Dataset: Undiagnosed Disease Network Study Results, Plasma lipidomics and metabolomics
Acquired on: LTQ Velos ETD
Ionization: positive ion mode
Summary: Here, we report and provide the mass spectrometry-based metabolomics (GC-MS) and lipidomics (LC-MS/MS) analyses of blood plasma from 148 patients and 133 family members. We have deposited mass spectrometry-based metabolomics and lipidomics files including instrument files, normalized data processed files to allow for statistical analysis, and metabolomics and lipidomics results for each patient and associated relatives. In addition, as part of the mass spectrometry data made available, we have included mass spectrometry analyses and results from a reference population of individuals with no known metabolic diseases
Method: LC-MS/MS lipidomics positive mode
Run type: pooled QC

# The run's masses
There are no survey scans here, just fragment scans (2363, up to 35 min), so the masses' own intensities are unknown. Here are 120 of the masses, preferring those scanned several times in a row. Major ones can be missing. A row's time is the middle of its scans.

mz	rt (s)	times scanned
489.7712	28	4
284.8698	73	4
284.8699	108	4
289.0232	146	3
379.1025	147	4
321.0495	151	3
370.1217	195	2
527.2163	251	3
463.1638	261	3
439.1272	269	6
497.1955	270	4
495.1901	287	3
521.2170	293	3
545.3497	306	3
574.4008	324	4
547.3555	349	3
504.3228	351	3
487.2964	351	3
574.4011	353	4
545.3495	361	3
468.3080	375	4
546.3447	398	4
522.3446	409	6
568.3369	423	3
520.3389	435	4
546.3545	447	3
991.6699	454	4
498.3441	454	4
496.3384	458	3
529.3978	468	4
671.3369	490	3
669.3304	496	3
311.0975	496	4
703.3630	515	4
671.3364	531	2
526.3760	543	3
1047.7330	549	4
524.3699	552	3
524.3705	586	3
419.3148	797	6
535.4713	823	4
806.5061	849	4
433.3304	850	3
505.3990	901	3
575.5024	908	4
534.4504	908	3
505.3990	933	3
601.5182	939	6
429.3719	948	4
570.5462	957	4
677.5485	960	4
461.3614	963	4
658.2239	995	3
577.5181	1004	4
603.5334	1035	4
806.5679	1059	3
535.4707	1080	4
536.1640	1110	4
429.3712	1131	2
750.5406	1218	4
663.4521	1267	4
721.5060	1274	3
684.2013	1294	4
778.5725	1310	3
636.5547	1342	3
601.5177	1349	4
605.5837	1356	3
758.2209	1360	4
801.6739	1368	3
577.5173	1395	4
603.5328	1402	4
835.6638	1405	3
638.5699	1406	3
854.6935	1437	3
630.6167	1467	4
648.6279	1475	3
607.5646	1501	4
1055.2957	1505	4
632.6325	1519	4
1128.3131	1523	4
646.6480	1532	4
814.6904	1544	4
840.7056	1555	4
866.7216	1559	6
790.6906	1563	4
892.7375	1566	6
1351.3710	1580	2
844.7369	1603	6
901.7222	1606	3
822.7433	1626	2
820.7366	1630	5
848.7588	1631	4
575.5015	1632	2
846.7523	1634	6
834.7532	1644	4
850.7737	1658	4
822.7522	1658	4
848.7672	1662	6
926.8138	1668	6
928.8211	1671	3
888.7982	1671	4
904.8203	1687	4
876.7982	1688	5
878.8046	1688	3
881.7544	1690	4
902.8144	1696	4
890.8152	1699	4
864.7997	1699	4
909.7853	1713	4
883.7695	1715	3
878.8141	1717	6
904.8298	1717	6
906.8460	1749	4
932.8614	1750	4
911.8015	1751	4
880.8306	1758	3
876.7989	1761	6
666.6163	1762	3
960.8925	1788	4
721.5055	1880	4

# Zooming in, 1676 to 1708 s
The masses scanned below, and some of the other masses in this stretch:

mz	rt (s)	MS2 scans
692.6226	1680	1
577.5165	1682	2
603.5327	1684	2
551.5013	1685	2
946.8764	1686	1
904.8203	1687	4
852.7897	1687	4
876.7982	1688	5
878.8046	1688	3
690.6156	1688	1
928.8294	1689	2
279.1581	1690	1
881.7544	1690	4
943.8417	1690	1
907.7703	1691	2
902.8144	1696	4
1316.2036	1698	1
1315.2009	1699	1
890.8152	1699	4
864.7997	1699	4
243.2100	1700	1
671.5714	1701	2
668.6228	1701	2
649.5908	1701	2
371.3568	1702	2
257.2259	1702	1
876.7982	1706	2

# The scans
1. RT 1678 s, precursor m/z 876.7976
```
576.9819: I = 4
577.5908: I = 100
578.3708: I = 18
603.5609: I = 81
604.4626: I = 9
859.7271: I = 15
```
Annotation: Ion formula C55H106NO6+; adduct and structure open. A better scan would help confirm this.

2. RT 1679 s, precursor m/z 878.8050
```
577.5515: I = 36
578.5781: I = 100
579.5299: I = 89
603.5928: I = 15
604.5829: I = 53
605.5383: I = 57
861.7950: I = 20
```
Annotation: Best ion formula, uncertain: C55H106NO6+. What was isolated is the M+2 isotope of that ion.

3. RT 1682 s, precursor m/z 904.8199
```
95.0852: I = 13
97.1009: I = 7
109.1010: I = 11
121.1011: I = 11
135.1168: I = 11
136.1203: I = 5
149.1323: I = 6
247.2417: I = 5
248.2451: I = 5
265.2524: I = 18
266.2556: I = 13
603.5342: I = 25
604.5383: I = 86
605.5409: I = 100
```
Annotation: Ion formula C57H108NO6+; adduct and structure open. What was isolated is the M+2 isotope of that ion.

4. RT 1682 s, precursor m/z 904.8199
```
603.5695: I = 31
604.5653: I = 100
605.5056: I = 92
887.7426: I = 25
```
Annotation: Best ion formula, uncertain: C57H108NO6+. What was isolated is the M+2 isotope of that ion.

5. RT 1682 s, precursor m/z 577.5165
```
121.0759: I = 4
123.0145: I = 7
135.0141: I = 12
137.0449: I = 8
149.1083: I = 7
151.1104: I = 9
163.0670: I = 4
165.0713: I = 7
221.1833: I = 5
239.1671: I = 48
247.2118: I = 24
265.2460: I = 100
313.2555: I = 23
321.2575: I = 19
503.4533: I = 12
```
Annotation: Best ion formula, uncertain: C37H69O4+. A better scan would help confirm this. Much of the strong signal is not assigned to this ion.

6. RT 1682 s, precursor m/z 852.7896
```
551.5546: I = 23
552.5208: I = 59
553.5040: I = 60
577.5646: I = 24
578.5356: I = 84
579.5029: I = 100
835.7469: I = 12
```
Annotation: Best ion formula, uncertain: C53H104NO6+. What was isolated is the M+2 isotope of that ion.

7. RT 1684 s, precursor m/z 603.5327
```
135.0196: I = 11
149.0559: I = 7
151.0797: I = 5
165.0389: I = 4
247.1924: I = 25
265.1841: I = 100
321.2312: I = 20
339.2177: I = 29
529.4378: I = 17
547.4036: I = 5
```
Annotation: Ion formula C39H71O4+; adduct and structure open. A better scan would help confirm this. Much of the strong signal is not assigned to this ion.

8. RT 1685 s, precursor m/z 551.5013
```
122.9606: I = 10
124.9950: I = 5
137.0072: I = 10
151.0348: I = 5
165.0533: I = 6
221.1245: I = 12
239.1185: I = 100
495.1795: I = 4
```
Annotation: Ion formula C35H67O4+; adduct and structure open. A better scan would help confirm this. Much of the strong signal is not assigned to this ion.

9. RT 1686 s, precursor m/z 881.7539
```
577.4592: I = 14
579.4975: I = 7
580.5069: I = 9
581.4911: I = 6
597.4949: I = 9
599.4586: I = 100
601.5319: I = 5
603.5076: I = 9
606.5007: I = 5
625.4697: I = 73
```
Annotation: Ion formula C55H102NaO6+; adduct and structure open. A better scan would help confirm this. Much of the strong signal is not assigned to this ion.

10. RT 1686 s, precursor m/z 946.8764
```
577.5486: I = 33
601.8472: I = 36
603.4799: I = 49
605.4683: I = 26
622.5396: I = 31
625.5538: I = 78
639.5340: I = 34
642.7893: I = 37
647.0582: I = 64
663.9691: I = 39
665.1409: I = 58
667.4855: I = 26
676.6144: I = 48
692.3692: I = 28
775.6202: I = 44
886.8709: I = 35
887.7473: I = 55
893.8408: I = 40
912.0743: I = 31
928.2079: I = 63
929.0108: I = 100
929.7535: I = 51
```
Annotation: Best ion formula, uncertain: C60H116NO6+.

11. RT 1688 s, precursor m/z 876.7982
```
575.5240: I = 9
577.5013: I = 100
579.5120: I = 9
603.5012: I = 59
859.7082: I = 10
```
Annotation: Ion formula C55H106NO6+; adduct and structure open. A better scan would help confirm this.

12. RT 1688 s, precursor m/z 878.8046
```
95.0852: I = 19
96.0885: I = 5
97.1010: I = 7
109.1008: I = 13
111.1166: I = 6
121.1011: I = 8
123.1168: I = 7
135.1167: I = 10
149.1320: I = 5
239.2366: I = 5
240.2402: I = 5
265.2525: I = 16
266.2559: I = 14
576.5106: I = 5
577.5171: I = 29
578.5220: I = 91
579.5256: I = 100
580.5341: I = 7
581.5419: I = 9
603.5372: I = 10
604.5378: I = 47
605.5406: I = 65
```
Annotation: Best ion formula, uncertain: C55H106NO6+. What was isolated is the M+2 isotope of that ion.

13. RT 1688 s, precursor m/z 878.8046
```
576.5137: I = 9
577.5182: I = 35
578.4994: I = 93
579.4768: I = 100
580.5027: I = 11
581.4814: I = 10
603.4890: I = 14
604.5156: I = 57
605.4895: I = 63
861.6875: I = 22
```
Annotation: Best ion formula, uncertain: C55H106NO6+. What was isolated is the M+2 isotope of that ion.

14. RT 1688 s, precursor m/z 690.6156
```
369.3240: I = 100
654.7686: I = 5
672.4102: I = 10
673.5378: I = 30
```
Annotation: Best ion formula, uncertain: C47H80NO2+. A better scan would help confirm this. Much of the strong signal is not assigned to this ion.

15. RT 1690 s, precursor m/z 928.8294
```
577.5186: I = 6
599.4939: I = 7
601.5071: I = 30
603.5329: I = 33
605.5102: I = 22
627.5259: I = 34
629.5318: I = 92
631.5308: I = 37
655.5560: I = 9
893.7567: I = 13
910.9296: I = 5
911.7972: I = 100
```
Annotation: Peaks explained: 631.5308 C40H71O5+, 603.5329 C39H71O4+, 577.5186 C37H69O4+. Best ion formula, uncertain: C59H110NO6+.

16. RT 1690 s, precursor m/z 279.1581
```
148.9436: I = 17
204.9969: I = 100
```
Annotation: Ion formula C16H23O4+; adduct and structure open. A better scan would help confirm this. Much of the strong signal is not assigned to this ion.

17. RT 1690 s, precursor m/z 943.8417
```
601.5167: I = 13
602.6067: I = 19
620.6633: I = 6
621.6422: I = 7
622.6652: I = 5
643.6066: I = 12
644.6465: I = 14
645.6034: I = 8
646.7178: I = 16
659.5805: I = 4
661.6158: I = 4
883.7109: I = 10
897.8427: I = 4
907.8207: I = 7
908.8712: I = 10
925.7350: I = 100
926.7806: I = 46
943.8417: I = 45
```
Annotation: Best ion formula, uncertain: C59H111N2O6+. This ion alone may not settle the call.

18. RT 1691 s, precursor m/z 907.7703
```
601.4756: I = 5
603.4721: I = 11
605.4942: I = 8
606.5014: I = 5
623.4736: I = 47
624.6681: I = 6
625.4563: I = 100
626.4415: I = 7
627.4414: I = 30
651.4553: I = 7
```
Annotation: Ion formula C57H104NaO6+; adduct and structure open. A better scan would help confirm this. Much of the strong signal is not assigned to this ion.

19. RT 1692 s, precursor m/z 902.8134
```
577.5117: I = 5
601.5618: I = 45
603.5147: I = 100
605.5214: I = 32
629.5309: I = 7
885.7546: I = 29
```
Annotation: Best ion formula, uncertain: C57H108NO6+. Much of the strong signal is not assigned to this ion.

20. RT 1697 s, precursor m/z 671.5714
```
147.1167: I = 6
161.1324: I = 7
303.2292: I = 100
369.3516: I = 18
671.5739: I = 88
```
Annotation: [M+Na]+ of C45H76O2. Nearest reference: CE 18:2; the fit is partial.

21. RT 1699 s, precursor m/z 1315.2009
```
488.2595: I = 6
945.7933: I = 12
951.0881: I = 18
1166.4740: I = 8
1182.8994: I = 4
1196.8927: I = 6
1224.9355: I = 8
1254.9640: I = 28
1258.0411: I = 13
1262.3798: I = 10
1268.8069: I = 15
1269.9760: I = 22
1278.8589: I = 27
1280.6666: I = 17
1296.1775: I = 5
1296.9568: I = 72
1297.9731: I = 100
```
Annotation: Ion formula C90H156NO4+; adduct and structure open. This ion alone may not settle the call. Much of the strong signal is not assigned to this ion.

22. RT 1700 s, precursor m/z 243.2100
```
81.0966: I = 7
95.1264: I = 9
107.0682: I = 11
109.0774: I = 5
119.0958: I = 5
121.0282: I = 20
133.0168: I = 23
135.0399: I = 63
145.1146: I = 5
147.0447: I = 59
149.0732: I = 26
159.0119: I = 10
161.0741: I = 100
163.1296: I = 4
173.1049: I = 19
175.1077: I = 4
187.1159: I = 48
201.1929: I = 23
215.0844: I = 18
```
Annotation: Ion formula C18H27+; adduct and structure open. A better scan would help confirm this. Much of the strong signal is not assigned to this ion.

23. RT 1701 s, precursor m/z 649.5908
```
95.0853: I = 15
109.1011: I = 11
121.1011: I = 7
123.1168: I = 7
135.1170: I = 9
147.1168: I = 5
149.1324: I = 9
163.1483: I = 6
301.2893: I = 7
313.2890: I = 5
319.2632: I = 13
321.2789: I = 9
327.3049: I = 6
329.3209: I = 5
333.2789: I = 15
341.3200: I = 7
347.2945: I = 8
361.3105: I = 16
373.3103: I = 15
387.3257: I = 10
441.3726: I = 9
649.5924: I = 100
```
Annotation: Comes out with scan 20, and together they fit one molecule, C45H76O2, as [M+Na]+ there and [M+H]+ here. A weak lead: CE 18:2, C45H76O2, [M+H]+.

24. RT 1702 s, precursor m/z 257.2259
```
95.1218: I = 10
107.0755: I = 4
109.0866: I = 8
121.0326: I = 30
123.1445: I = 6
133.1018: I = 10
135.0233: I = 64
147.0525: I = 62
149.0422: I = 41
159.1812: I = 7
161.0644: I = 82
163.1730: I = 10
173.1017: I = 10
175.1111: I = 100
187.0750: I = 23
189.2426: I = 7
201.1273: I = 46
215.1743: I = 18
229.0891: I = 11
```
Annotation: Ion formula C19H29+; adduct and structure open. A better scan would help confirm this. Much of the strong signal is not assigned to this ion.

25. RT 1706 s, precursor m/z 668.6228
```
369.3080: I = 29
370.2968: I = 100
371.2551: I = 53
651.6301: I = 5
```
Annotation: Best ion formula, uncertain: C45H80NO2+. What was isolated is the M+2 isotope of that ion.

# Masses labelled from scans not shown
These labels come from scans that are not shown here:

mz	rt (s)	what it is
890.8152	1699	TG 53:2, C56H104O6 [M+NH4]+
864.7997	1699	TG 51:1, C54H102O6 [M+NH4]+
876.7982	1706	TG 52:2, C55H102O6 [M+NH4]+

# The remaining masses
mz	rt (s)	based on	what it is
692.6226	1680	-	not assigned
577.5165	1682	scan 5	tentatively C37H69O4+ (the spectrum may be mixed)
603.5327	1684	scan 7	probably C39H71O4+ (the spectrum may be mixed)
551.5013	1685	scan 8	probably C35H67O4+ (the spectrum may be mixed)
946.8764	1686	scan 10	tentatively C60H116NO6+
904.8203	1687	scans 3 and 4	perhaps an isotope peak of C57H108NO6+
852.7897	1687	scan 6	perhaps an isotope peak of C53H104NO6+
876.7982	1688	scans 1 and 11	probably C55H106NO6+
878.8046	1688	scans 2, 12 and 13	perhaps an isotope peak of C55H106NO6+
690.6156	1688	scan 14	tentatively C47H80NO2+ (the spectrum may be mixed)
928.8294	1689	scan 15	tentatively C59H110NO6+
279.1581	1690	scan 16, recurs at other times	probably C16H23O4+ (the spectrum may be mixed) (perhaps background, or a peak's tail)
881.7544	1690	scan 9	probably C55H102NaO6+ (the spectrum may be mixed)
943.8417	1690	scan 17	tentatively C59H111N2O6+
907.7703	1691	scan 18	probably C57H104NaO6+ (the spectrum may be mixed)
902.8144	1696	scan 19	tentatively C57H108NO6+ (the spectrum may be mixed)
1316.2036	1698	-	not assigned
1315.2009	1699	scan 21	probably C90H156NO4+ (the spectrum may be mixed)
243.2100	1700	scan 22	probably C18H27+ (the spectrum may be mixed)
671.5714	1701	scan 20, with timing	probably [M+Na]+ of the molecule that gives 649.5908 (tentatively CE 18:2)
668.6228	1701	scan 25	perhaps an isotope peak of C45H80NO2+
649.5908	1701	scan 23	tentatively CE 18:2, C45H76O2 [M+H]+
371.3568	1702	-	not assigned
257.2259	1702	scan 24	probably C19H29+ (the spectrum may be mixed)

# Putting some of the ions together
- At 1701 s, 2 masses probably come from one molecule, tentatively CE 18:2 (C45H76O2): 649.5908 [M+H]+ and 671.5714 [M+Na]+.